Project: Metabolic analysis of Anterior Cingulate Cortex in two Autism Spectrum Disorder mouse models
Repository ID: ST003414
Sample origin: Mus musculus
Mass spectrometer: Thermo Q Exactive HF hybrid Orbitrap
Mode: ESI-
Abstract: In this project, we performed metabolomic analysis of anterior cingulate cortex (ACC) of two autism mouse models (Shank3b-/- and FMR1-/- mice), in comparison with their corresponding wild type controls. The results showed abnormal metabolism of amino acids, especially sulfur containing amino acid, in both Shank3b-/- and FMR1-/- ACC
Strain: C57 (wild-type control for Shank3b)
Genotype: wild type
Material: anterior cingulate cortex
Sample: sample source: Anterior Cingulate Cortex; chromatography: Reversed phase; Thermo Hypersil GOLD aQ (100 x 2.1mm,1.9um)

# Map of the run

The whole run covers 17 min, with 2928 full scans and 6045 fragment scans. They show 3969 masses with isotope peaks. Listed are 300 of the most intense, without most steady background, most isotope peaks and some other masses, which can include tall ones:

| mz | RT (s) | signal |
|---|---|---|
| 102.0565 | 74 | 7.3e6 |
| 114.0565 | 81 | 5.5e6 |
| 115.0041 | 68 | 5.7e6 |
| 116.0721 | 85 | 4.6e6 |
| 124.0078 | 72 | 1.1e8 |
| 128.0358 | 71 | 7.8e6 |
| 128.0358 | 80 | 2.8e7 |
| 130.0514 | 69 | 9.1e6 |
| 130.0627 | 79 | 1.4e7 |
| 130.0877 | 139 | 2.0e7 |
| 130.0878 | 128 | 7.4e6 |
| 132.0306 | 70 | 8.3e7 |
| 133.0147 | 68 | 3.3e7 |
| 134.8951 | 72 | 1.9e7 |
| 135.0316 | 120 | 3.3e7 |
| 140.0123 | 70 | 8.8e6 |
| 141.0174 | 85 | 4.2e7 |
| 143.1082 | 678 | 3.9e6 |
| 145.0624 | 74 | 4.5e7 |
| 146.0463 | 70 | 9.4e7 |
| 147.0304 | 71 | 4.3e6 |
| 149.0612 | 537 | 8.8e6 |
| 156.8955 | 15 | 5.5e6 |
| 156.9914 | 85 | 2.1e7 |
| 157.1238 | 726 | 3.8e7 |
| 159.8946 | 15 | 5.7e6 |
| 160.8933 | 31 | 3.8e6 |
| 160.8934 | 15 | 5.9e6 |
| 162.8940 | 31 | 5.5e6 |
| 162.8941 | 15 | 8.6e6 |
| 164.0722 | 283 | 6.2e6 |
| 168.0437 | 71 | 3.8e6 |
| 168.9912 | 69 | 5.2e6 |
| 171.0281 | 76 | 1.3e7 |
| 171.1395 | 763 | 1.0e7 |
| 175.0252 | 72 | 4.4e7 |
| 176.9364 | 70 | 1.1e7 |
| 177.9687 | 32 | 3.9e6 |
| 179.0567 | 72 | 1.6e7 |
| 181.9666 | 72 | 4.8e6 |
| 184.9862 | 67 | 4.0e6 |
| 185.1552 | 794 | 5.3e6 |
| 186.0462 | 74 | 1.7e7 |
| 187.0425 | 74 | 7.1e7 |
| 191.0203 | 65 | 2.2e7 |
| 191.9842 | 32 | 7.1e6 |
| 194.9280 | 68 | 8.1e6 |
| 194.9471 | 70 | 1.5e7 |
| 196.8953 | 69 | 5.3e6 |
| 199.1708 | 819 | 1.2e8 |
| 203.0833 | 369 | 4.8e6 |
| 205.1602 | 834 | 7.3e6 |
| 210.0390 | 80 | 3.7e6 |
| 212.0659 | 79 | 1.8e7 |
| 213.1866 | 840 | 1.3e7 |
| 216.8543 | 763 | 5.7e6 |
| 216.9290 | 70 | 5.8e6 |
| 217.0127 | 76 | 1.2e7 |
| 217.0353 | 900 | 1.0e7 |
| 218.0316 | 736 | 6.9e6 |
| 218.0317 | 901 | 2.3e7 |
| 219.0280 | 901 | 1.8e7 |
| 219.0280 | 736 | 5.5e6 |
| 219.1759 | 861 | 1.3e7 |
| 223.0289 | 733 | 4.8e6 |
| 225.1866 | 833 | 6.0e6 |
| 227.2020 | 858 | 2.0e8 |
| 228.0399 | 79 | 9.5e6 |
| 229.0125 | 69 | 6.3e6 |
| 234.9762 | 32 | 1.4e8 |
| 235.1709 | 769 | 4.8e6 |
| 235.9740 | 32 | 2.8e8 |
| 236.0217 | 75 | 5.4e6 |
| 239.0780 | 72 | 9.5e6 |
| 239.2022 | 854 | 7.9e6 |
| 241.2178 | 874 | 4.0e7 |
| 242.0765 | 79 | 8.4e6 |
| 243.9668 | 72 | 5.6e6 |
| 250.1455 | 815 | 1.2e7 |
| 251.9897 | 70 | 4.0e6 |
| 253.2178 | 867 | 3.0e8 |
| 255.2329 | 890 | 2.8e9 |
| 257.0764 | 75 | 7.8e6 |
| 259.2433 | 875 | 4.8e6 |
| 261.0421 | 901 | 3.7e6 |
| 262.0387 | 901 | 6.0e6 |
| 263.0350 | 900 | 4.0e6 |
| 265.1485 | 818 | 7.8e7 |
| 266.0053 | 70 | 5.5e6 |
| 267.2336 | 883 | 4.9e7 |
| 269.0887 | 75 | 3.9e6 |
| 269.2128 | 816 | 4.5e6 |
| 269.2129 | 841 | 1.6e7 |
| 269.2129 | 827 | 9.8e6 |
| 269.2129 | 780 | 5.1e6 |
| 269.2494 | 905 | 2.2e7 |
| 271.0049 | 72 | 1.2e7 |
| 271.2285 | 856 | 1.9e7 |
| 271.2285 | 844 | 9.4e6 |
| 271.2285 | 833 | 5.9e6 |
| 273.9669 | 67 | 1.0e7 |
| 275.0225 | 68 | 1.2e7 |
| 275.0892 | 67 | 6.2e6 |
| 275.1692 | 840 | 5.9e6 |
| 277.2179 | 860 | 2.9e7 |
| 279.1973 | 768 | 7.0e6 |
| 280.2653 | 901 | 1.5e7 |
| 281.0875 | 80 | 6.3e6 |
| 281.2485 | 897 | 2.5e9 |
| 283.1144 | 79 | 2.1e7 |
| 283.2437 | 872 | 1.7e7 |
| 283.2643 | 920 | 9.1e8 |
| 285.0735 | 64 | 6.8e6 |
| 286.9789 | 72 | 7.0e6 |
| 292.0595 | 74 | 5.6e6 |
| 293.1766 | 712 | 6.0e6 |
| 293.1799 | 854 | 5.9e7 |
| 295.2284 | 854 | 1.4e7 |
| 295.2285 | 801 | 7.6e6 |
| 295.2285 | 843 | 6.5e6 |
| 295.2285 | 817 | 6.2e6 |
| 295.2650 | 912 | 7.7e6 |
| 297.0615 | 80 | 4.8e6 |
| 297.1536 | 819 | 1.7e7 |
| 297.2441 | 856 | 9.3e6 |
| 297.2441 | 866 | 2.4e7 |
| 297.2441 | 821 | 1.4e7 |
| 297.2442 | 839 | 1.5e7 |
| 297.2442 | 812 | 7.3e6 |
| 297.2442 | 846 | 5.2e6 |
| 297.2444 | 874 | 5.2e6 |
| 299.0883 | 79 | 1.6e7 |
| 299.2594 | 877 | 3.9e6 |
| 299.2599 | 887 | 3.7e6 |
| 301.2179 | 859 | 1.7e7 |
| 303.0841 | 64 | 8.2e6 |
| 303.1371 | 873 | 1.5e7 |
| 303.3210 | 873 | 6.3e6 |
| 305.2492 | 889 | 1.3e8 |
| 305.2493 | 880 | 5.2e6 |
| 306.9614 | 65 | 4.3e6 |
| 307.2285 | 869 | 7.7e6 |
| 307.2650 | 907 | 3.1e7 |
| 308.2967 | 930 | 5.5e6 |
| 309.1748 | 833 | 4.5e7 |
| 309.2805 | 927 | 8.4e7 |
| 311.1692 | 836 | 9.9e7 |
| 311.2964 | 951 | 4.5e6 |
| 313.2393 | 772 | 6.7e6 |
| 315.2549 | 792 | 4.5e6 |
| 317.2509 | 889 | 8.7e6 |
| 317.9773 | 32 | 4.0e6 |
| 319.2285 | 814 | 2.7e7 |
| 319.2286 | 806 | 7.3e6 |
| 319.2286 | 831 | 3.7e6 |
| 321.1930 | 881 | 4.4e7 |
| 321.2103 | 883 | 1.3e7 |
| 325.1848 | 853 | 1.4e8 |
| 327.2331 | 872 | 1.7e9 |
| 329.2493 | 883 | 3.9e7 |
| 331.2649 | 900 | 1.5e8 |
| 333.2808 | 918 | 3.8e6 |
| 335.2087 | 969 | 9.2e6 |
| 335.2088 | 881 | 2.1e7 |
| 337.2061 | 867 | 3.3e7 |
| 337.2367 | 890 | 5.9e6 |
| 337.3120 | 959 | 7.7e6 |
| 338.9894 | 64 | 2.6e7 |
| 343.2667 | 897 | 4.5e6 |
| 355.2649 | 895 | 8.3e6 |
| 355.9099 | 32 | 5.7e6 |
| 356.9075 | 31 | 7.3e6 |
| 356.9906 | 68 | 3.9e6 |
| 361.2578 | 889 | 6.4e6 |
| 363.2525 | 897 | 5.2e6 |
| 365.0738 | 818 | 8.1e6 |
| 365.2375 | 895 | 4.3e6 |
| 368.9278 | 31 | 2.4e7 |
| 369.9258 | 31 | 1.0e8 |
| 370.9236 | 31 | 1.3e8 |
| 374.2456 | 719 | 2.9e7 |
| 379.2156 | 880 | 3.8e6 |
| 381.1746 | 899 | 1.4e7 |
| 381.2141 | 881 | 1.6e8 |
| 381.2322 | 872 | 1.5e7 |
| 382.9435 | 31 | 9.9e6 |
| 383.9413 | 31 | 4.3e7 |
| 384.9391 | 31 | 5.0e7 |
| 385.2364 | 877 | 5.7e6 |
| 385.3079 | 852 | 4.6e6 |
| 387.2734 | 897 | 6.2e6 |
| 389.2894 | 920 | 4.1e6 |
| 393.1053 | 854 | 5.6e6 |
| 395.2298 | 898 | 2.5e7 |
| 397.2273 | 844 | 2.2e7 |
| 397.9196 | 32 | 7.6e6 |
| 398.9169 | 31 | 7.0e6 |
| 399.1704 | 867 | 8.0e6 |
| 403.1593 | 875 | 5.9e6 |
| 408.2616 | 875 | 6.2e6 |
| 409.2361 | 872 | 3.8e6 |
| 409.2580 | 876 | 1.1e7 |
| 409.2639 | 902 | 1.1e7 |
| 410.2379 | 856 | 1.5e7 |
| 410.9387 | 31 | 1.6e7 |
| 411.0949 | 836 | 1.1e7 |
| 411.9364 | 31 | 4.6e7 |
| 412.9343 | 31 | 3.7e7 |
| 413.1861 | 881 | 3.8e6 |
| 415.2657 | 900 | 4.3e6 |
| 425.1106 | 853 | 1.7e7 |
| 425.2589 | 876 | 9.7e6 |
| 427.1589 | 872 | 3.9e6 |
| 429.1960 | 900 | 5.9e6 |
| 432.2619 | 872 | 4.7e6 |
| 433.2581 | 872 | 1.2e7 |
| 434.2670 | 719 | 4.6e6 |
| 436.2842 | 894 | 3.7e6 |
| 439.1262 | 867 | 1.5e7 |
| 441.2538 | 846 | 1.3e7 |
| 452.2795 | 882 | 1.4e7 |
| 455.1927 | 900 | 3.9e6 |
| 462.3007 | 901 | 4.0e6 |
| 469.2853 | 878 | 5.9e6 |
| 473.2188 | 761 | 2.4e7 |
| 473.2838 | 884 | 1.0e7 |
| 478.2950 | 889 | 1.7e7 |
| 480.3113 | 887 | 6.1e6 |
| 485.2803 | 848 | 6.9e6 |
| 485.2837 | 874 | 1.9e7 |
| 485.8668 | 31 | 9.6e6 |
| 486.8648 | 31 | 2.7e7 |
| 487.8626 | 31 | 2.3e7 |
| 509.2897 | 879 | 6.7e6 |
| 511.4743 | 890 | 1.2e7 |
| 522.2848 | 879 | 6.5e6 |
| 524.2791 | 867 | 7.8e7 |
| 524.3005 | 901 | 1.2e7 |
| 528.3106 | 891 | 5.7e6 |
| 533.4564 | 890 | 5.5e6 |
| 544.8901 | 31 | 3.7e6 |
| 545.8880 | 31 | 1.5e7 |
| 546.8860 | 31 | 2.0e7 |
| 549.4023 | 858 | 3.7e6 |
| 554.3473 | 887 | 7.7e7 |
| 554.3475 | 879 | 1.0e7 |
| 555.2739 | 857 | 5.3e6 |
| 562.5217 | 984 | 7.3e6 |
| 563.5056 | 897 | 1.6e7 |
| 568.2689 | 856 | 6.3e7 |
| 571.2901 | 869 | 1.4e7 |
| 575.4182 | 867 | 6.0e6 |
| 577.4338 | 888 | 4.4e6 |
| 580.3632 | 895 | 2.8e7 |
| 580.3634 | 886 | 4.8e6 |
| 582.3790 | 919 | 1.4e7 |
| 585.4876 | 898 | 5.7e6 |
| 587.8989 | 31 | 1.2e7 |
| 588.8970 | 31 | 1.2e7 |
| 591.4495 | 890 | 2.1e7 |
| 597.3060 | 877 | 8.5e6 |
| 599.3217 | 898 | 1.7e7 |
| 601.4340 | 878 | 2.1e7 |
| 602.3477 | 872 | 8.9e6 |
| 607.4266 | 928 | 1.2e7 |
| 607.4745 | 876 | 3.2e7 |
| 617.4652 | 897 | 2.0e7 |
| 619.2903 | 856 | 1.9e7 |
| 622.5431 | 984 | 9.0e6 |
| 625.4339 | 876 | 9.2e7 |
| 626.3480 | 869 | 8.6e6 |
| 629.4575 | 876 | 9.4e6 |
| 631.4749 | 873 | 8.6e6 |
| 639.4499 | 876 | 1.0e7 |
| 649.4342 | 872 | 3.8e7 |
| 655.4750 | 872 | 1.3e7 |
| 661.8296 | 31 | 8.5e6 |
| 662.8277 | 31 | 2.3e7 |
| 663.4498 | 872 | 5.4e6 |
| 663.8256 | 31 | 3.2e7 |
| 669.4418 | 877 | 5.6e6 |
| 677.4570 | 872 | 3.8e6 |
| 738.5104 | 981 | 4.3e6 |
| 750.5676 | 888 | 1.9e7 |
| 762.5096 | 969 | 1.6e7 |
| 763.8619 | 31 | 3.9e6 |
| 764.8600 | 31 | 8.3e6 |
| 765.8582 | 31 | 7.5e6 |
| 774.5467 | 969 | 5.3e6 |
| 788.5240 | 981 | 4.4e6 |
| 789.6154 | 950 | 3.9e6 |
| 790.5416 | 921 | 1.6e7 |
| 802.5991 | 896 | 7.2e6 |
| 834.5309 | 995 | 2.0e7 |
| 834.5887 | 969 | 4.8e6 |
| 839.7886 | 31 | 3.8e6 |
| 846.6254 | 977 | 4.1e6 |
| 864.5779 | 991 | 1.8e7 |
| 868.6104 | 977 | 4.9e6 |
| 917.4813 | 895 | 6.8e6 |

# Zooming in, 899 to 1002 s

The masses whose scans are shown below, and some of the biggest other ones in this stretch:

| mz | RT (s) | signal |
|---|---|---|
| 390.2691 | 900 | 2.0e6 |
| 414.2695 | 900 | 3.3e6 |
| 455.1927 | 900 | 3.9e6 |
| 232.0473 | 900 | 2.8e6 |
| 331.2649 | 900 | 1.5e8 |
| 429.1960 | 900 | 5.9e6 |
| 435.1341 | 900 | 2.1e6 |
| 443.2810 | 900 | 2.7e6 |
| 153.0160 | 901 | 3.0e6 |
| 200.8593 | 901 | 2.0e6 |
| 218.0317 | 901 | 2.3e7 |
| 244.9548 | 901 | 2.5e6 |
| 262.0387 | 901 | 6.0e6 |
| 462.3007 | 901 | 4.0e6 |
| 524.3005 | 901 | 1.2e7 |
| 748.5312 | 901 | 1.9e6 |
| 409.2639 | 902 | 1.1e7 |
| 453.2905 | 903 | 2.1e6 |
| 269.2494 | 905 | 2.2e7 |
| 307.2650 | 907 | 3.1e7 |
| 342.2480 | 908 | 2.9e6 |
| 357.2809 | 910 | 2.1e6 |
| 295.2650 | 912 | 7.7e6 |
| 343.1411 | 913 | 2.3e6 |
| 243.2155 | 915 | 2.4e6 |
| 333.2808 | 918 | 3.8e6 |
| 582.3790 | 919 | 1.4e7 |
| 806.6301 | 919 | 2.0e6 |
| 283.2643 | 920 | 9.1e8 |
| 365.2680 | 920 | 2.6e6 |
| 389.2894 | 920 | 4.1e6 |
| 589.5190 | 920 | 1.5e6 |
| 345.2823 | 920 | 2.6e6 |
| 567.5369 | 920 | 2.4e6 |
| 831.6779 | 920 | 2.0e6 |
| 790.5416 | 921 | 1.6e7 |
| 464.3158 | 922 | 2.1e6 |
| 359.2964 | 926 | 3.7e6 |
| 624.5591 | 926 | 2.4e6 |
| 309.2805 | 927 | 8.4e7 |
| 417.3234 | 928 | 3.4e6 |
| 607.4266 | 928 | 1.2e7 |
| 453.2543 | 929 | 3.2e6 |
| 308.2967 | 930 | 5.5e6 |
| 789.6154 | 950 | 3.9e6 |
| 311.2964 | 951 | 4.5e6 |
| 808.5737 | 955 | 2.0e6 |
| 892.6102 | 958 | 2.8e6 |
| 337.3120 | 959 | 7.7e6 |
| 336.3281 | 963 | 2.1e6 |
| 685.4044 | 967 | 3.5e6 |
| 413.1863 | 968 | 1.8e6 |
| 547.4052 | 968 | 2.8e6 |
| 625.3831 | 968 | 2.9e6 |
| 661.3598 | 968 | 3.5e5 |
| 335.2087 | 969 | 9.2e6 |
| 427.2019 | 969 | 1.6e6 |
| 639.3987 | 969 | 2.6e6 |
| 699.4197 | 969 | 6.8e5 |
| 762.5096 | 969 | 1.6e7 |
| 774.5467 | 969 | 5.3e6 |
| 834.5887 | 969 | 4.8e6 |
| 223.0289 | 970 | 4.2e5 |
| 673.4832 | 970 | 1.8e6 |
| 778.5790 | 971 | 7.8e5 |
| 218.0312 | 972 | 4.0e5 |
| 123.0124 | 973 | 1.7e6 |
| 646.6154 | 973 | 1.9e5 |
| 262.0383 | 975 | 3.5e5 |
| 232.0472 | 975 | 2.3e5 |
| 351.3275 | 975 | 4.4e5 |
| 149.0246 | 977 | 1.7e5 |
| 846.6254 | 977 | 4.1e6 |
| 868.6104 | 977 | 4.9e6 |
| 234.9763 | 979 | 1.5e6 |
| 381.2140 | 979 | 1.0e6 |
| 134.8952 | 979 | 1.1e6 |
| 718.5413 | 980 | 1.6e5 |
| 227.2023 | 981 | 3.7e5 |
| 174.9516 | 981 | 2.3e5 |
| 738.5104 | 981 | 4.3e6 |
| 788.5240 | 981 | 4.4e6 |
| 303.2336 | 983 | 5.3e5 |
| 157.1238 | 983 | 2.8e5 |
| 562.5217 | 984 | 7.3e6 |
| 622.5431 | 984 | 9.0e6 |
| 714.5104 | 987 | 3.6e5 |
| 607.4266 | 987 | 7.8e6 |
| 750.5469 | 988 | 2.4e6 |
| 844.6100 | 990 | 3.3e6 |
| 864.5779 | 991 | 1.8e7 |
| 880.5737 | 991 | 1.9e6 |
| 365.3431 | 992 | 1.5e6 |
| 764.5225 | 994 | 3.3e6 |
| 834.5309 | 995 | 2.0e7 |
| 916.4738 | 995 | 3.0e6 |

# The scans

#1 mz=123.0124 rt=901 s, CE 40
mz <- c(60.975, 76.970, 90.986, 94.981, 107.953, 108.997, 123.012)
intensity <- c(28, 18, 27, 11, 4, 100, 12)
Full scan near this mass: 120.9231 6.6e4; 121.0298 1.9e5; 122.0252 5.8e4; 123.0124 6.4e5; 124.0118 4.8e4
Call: Tentative composition C3H7O3S-.
Peaks:
  60.975 CHOS- (loss of C2H6O2)
  76.970 CHO2S- (loss of C2H6O)
  90.986 C2H3O2S- (loss of CH4O)
  94.981 CH3O3S- (loss of C2H4)
  108.997 C2H5O3S- (loss of CH2)
  123.012 precursor

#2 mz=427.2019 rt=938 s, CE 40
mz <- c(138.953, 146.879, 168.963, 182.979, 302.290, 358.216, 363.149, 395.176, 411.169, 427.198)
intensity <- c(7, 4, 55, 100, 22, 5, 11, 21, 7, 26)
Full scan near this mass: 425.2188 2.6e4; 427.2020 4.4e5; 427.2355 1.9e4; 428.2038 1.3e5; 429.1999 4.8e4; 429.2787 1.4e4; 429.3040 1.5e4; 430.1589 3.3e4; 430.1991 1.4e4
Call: Mass differences fit CH4O to 395.176. Ranked ion formulas (unconfirmed): C18H35O9S- 0.15.

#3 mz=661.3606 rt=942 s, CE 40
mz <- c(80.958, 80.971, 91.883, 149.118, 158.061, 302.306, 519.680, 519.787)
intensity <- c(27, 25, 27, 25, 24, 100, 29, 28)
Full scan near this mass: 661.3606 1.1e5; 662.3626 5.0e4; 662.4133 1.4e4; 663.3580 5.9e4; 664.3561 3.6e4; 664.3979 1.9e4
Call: Not annotated.

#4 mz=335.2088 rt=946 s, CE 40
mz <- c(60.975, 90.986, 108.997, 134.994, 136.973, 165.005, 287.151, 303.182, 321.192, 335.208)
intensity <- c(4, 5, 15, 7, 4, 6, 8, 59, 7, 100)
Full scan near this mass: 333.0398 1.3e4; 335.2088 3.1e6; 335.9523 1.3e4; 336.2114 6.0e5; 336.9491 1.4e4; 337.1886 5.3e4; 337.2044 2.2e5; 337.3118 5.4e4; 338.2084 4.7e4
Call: Mass differences fit CH4O to 303.182. Ranked ion formulas (unconfirmed): C16H31O7- 0.82. If right, neutral C16H32O7, [M-H]-. Under C16H31O7-: fragment formulas: 321.192 C15H29O7-, 303.182 C15H27O6-, 287.151 C14H23O6-, 165.005 C4H5O7-, 134.994 C3H3O6-.

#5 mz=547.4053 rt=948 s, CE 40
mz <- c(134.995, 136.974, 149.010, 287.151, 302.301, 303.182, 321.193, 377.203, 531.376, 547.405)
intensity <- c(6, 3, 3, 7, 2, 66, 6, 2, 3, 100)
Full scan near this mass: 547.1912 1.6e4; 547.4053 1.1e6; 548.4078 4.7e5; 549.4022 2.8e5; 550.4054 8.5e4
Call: Ranked ion formulas (unconfirmed): C30H59O6S- 0.34.

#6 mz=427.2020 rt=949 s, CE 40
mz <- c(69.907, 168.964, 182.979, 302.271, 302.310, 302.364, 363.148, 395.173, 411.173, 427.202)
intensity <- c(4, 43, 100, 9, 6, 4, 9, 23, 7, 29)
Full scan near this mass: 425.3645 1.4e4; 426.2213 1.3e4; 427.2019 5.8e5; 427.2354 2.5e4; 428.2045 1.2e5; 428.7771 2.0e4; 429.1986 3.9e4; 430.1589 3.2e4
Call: Ranked ion formulas (unconfirmed): C18H35O9S- 0.31.

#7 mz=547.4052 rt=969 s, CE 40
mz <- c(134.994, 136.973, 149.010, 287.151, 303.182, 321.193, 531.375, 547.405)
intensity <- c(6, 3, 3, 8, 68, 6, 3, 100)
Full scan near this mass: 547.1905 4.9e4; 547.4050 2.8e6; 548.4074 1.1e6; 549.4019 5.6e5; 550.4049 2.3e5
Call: Level 4: C30H59O6S-.
Peaks:
  134.994 C3H3O6-
  149.010 C4H5O6-
  287.151 C14H23O6-
  303.182 C15H27O6-
  531.375 C29H55O6S- (loss of CH4)
  547.405 precursor

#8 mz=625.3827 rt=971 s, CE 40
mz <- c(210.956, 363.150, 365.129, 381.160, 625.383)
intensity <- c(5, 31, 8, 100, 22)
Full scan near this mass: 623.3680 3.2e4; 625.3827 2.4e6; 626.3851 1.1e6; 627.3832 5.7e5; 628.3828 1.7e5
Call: Ranked ion formulas (unconfirmed): C31H61O8S2- 0.85. If right, neutral C31H62O8S2, [M-H]-. Under C31H61O8S2-: assigned product ions: 381.160 C16H29O8S-, 365.129 C15H25O8S-, 363.150 C16H27O7S-, 210.956 C4H3O8S-.

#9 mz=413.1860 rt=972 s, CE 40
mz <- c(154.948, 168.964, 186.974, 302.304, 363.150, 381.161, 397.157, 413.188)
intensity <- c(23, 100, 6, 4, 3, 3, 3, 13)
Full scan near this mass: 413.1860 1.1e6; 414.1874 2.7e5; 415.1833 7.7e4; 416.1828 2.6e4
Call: Ranked ion formulas (unconfirmed): C17H33O9S- 0.37.

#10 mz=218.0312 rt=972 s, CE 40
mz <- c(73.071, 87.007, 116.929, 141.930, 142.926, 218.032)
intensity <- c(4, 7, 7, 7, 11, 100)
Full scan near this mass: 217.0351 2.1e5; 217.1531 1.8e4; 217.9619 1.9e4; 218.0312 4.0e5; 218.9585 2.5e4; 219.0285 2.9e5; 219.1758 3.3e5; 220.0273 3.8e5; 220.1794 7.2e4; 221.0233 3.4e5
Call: Likely inorganic or metal-containing ion.

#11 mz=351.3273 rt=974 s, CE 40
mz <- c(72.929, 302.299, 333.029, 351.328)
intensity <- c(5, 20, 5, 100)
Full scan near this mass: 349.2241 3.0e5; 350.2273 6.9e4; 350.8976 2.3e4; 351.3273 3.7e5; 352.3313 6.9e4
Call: Tentative composition C23H43O2-.
Peaks:
  302.299 C22H38-•
  351.328 precursor

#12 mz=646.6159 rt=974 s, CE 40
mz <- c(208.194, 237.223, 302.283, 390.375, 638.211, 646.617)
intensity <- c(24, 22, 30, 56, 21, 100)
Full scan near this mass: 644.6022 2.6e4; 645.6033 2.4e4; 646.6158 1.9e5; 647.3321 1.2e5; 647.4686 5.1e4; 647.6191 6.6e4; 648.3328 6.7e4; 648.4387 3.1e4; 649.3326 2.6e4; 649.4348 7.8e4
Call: Likely formula C42H81NO3 ([M-H]-, ion C42H80NO3-).
Peaks:
  237.223 C16H29O-
  390.375 C26H48NO-
  646.617 precursor

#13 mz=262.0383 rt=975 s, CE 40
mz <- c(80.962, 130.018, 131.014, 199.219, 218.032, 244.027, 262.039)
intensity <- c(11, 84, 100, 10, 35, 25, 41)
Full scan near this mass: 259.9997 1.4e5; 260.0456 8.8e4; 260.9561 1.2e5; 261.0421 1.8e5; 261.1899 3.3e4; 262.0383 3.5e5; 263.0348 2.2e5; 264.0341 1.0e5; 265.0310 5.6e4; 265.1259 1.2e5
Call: Likely metal adduct ion.

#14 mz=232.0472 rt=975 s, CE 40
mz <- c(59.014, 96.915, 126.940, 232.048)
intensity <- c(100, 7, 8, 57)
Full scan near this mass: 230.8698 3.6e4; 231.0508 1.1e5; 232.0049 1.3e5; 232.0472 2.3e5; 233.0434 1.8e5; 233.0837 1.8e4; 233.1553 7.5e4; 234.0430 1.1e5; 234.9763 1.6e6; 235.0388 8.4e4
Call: Tentative composition C8H10NO7-. This scan alone may not settle the call.
Peaks:
  59.014 C2H3O2-
  232.048 precursor
Ranked candidates for C8H11NO7 [M-H]-:
  2,3-diacetyloxy-4-amino-4-oxobutanoic acid, CC(=O)OC(C(N)=O)C(OC(C)=O)C(=O)O: 17%
  CC(=O)OC1COC2C(O[N+](=O)[O-])COC12: 4%
  something else: 79%

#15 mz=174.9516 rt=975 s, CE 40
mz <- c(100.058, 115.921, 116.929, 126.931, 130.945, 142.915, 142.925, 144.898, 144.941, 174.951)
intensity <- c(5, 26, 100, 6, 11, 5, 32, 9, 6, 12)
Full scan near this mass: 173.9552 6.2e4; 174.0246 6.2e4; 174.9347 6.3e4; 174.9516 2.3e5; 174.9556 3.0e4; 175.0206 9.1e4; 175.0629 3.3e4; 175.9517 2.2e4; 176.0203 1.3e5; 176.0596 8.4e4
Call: Likely inorganic or metal-containing ion. The spectrum may be mixed.

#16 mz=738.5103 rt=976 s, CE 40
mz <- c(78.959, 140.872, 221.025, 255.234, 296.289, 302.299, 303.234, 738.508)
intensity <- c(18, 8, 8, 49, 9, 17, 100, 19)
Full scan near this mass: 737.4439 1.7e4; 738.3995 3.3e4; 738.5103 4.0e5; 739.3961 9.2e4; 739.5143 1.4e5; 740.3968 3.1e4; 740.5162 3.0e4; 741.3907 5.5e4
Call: Lipid PE 36:4 (C41H74NO8P, [M-H]-); chains and positions are not fixed.
Peaks:
  78.959 O3P-
  255.234 C16H31O2-
  303.234 C20H31O2-
  738.508 precursor

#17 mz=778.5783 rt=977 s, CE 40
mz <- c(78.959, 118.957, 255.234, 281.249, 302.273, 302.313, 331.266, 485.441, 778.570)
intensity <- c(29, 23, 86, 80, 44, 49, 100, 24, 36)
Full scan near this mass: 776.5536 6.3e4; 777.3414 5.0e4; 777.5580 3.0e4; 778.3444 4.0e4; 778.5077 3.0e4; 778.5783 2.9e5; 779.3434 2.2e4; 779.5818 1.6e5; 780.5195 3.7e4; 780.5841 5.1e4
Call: Tentative composition C45H81NO7P-. This scan alone may not settle the call.
Peaks:
  78.959 O3P-
  255.234 C16H31O2-
  281.249 C18H33O2-
  778.570 precursor

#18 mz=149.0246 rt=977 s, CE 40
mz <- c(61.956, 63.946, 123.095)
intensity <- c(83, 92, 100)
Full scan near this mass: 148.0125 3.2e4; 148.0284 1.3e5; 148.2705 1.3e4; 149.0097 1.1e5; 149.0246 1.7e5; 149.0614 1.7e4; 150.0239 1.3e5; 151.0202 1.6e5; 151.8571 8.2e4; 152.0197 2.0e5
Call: Tentative composition C8H5O3-.

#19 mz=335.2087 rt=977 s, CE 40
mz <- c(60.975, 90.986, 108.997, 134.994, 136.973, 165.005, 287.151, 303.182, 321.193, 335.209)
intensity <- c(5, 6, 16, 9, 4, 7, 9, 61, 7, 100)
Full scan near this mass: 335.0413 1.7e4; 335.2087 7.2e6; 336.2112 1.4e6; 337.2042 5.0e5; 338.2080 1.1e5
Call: Mass differences fit CH4O to 303.182. Ranked ion formulas (unconfirmed): C16H31O7- 0.75. If right, neutral C16H32O7, [M-H]-. Under C16H31O7-: fragment formulas: 321.193 C15H29O7-, 303.182 C15H27O6-, 287.151 C14H23O6-, 165.005 C4H5O7-, 134.994 C3H3O6-.

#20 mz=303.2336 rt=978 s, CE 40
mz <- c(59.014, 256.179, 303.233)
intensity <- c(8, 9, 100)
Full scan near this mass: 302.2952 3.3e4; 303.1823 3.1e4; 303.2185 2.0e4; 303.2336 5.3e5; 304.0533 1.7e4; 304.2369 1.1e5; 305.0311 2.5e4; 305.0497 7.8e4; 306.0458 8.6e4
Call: Tentative composition C20H31O2-. This scan alone may not settle the call.

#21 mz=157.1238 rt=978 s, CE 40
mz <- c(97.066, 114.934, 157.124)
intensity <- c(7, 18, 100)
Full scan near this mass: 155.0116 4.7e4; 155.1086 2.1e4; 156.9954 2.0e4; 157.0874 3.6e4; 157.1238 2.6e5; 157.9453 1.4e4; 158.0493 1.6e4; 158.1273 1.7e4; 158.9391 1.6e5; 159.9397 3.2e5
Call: Likely formula C9H18O2 ([M-H]-, ion C9H17O2-).

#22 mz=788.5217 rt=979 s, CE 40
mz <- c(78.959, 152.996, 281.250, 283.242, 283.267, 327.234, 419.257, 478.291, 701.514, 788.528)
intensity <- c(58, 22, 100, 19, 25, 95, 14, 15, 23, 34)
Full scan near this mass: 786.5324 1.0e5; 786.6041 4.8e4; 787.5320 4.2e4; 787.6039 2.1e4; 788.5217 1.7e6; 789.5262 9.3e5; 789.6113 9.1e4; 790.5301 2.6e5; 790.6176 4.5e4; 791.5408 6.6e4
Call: Likely formula C45H76NO8P ([M-H]-, ion C45H75NO8P-).
Peaks:
  78.959 O3P-
  152.996 C3H6O5P-
  281.250 C18H33O2-
  327.234 C22H31O2-
  419.257 C21H40O6P-
  788.528 precursor

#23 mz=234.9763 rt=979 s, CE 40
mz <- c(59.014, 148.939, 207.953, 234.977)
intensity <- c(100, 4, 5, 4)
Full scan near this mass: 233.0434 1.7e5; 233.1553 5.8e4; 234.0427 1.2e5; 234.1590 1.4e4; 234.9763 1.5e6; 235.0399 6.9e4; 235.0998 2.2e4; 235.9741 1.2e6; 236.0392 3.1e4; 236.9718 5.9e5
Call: Ranked ion formulas (unconfirmed): C6H4ClN2O6- 0.11.

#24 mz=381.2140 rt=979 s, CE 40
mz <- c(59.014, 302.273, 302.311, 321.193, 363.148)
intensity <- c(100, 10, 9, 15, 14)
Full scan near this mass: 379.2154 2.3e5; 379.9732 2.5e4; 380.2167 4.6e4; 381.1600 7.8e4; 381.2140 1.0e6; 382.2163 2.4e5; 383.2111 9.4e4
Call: Mass differences fit C2H4O2 to 321.193. Ranked ion formulas (unconfirmed): C17H33O9- 0.69. Under C17H33O9-: fragment formulas: 321.193 C15H29O7-, 59.014 C2H3O2-.

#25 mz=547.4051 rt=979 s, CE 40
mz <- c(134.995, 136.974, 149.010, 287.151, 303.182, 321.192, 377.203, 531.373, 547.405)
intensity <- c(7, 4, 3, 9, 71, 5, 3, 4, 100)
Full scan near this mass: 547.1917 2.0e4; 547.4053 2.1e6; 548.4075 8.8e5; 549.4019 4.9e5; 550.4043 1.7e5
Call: Ranked ion formulas (unconfirmed): C30H59O6S- 0.39.

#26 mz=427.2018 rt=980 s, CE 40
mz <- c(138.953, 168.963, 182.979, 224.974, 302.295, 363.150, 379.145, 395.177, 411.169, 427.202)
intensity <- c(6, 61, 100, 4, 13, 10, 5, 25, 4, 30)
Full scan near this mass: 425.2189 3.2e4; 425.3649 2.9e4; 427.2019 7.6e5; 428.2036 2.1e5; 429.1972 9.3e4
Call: Mass differences fit CH4O to 395.177. Ranked ion formulas (unconfirmed): C18H35O9S- 0.31.

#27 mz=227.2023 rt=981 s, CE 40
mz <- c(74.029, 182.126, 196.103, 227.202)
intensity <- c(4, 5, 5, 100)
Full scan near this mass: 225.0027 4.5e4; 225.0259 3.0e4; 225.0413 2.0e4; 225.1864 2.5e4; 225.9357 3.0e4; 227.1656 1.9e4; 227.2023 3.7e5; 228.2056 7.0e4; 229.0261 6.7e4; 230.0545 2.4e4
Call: Composition C14H27O2-; not identified further. May be an in-source fragment.

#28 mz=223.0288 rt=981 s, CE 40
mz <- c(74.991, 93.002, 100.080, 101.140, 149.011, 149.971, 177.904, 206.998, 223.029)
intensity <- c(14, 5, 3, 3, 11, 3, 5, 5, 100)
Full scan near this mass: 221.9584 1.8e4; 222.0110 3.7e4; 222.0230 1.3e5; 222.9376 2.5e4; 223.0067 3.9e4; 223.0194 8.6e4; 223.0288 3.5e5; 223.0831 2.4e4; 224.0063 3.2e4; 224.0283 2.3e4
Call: Tentative composition C7H11O6S-. May be an in-source fragment.

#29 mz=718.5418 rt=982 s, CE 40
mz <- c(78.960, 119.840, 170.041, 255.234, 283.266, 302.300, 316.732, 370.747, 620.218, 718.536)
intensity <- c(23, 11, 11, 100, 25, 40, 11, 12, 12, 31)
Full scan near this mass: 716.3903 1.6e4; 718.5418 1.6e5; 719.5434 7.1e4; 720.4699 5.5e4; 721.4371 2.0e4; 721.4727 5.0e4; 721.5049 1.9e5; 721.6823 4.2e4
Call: Likely formula C39H78NO8P ([M-H]-, ion C39H77NO8P-). Class: Glycerophospholipids.
Peaks:
  78.960 O3P-
  255.234 C16H31O2-
  718.536 precursor

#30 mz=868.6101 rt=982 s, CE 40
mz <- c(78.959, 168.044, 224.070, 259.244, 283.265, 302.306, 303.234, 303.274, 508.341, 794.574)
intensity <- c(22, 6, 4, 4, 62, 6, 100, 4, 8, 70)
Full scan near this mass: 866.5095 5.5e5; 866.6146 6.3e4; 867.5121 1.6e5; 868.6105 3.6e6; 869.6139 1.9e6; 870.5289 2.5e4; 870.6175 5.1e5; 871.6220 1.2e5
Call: Composition C46H88NNaO10P-; not identified further. This ion alone may not settle the call.
Peaks:
  78.959 O3P-
  259.244 C19H31-
  283.265 C18H35O2-
  303.234 C20H31O2-
  794.574 C45H81NO8P-

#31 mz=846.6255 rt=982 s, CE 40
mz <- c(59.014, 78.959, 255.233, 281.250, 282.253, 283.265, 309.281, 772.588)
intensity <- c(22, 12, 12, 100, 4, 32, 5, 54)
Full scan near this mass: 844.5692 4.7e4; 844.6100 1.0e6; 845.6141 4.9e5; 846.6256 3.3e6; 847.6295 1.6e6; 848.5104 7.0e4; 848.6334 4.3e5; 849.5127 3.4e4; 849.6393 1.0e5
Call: The fragments point to phosphatidylcholine: PC 18:0_18:1, C44H86NO8P, [M+CH3COO]-.
Peaks:
  59.014 C2H3O2-
  78.959 O3P-
  255.233 C16H31O2-
  281.250 C18H33O2-
  283.265 C18H35O2-
  309.281 C20H37O2-
  772.588 C43H83NO8P- (loss of C3H6O2)

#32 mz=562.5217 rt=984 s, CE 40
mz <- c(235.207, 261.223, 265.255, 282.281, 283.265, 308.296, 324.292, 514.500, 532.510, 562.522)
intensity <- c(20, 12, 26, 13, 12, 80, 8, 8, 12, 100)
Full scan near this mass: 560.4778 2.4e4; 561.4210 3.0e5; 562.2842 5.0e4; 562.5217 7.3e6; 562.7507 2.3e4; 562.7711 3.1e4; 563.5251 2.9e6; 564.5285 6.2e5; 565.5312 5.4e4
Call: A weak lead: Cer 36:2;O2, C36H69NO3, [M-H]-.
Peaks:
  235.207 C16H27O-
  261.223 C18H29O-
  265.255 C18H33O-
  282.281 C18H36NO-
  283.265 C18H35O2-
  308.296 C20H38NO-
  324.292 C20H38NO2-
  514.500 C35H64NO- (loss of CH4O2)
  532.510 C35H66NO2- (loss of CH2O)
  562.522 precursor

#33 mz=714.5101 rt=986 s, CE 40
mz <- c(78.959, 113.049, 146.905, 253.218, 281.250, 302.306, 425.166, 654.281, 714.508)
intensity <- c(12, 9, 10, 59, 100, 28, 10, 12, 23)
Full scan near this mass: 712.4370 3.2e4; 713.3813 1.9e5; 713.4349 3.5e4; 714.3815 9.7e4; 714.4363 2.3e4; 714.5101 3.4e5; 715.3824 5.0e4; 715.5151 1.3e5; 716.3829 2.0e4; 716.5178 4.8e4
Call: Likely formula C39H74NO8P ([M-H]-, ion C39H73NO8P-). Class: Glycerophospholipids.
Peaks:
  78.959 O3P-
  253.218 C16H29O2-
  281.250 C18H33O2-
  714.508 precursor

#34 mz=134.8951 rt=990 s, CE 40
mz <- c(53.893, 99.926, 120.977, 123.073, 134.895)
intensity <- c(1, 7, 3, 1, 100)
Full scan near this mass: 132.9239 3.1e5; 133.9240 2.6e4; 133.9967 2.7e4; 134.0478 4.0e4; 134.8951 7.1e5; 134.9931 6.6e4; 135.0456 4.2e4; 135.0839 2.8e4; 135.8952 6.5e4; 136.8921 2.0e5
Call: Likely inorganic or metal-containing ion.

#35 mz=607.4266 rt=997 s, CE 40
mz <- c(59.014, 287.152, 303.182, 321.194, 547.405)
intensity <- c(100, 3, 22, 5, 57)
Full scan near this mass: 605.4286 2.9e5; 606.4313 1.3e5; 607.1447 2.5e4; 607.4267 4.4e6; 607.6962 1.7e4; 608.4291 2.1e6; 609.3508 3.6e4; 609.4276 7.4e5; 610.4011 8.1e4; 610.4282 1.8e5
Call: Mass differences fit C2H4O2 to 547.405.

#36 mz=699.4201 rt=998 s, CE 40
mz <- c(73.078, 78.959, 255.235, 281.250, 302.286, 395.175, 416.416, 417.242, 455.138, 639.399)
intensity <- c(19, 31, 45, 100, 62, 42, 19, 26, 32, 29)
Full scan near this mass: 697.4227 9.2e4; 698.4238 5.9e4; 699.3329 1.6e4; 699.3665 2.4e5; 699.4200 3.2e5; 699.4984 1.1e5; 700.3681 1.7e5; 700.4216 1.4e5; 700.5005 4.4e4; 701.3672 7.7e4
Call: Not annotated. The spectrum may be mixed.

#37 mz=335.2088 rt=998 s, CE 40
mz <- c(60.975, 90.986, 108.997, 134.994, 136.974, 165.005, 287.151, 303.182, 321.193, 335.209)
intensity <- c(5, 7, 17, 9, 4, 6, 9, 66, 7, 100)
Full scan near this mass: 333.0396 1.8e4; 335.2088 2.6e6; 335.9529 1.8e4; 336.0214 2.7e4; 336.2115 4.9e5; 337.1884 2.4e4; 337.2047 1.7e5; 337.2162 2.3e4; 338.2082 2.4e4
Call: Mass differences fit CH4O to 303.182. Ranked ion formulas (unconfirmed): C16H31O7- 0.74. If right, neutral C16H32O7, [M-H]-. Under C16H31O7-: fragment formulas: 321.193 C15H29O7-, 303.182 C15H27O6-, 287.151 C14H23O6-, 165.005 C4H5O7-, 134.994 C3H3O6-.

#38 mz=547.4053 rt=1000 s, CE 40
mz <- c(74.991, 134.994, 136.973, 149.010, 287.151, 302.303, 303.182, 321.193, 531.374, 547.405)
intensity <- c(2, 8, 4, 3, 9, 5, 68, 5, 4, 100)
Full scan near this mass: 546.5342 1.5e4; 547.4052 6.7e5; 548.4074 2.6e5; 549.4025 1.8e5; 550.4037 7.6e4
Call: Ranked ion formulas (unconfirmed): C30H59O6S- 0.40.

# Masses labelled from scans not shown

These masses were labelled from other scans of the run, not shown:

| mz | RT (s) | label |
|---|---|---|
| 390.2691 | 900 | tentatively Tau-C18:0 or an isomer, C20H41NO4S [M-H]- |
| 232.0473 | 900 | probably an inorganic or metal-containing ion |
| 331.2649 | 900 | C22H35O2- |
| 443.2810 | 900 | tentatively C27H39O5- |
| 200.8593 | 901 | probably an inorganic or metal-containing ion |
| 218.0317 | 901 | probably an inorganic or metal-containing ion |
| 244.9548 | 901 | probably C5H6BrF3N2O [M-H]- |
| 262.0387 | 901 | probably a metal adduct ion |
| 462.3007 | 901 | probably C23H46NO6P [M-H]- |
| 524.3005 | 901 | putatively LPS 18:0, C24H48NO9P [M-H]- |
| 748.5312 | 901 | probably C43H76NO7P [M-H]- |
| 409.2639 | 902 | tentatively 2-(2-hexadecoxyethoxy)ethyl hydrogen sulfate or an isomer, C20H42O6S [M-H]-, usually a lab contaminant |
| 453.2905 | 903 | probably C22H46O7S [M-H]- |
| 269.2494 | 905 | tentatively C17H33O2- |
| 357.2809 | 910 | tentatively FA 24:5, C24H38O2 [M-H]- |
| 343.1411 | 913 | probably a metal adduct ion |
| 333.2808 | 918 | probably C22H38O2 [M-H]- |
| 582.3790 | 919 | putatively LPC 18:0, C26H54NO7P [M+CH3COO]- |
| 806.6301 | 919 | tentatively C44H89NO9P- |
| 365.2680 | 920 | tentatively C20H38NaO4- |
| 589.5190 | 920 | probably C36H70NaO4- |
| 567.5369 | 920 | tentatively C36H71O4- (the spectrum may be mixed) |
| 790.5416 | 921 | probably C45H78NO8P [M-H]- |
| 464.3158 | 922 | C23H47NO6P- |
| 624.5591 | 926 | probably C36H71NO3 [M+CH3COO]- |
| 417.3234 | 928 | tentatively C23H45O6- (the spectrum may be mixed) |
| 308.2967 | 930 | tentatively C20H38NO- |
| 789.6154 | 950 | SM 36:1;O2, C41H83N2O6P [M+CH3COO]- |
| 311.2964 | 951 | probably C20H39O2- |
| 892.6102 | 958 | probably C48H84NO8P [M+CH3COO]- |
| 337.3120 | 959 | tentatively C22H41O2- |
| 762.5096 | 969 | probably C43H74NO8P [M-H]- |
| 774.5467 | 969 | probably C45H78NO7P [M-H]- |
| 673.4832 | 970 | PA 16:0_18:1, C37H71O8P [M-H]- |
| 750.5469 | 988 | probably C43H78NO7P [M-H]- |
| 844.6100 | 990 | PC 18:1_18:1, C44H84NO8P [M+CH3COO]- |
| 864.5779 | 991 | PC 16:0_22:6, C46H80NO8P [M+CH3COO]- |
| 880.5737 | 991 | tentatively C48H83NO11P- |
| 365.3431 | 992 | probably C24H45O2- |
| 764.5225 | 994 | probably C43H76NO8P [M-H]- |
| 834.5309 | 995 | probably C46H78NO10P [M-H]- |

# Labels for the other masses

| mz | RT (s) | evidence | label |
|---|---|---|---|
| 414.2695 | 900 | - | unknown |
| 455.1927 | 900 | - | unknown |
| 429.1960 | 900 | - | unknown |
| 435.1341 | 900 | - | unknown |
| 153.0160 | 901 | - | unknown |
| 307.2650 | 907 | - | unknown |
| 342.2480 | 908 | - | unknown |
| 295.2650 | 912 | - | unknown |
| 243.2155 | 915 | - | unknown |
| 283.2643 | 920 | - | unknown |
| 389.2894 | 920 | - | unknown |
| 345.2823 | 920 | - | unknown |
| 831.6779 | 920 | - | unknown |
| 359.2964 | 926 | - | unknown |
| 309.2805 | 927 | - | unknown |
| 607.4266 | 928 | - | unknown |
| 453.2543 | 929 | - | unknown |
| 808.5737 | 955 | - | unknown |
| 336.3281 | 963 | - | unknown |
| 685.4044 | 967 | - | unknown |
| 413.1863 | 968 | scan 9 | unknown |
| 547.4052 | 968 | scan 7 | C30H59O6S- |
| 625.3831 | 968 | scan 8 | unknown |
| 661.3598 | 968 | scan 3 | unknown |
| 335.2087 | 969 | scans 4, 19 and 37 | unknown |
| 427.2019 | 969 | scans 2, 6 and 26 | unknown |
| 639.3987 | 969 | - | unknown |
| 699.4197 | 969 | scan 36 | unknown |
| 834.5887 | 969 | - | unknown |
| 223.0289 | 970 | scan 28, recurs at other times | tentatively C7H11O6S- (perhaps background, or a peak's tail) |
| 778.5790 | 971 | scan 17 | tentatively C45H81NO7P- |
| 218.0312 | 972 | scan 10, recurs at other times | probably an inorganic or metal-containing ion (perhaps background, or a peak's tail) |
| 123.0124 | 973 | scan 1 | tentatively C3H7O3S- |
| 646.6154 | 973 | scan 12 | probably C42H81NO3 [M-H]- |
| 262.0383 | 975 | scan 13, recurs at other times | probably a metal adduct ion (perhaps background, or a peak's tail) |
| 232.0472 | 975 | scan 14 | tentatively C8H10NO7- |
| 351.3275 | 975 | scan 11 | tentatively C23H43O2- |
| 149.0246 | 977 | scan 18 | tentatively C8H5O3- |
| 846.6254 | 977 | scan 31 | PC 18:0_18:1, C44H86NO8P [M+CH3COO]- |
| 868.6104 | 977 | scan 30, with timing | probably [M-H+CH3COONa]- of the molecule that gives 846.6254 (PC 18:0_18:1) |
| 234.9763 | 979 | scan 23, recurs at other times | unknown (perhaps background, or a peak's tail) |
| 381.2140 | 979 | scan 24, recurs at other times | unknown (perhaps background, or a peak's tail) |
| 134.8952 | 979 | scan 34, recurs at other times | probably an inorganic or metal-containing ion (perhaps background, or a peak's tail) |
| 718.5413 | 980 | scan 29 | probably C39H78NO8P [M-H]- |
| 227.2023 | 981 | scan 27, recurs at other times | probably C14H27O2- (perhaps background, or a peak's tail) |
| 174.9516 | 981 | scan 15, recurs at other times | probably an inorganic or metal-containing ion (perhaps background, or a peak's tail) |
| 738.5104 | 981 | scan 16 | PE 36:4, C41H74NO8P [M-H]- |
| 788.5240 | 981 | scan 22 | probably C45H76NO8P [M-H]- |
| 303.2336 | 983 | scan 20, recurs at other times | tentatively C20H31O2- (perhaps background, or a peak's tail) |
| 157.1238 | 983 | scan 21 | probably C9H18O2 [M-H]- |
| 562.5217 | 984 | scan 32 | tentatively Cer 36:2;O2, C36H69NO3 [M-H]- |
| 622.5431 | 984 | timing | probably [M+CH3COO]- of the molecule that gives 562.5217 (tentatively Cer 36:2;O2) |
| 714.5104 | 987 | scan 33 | probably C39H74NO8P [M-H]- |
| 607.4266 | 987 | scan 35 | unknown |
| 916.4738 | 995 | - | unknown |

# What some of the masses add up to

- At 977 s, 2 masses probably come from one molecule, PC 18:0_18:1 (C44H86NO8P): 846.6254 [M+CH3COO]- and 868.6104 [M-H+CH3COONa]-.
- At 984 s, 2 masses probably come from one molecule, tentatively Cer 36:2;O2 (C36H69NO3): 562.5217 [M-H]- and 622.5431 [M+CH3COO]-.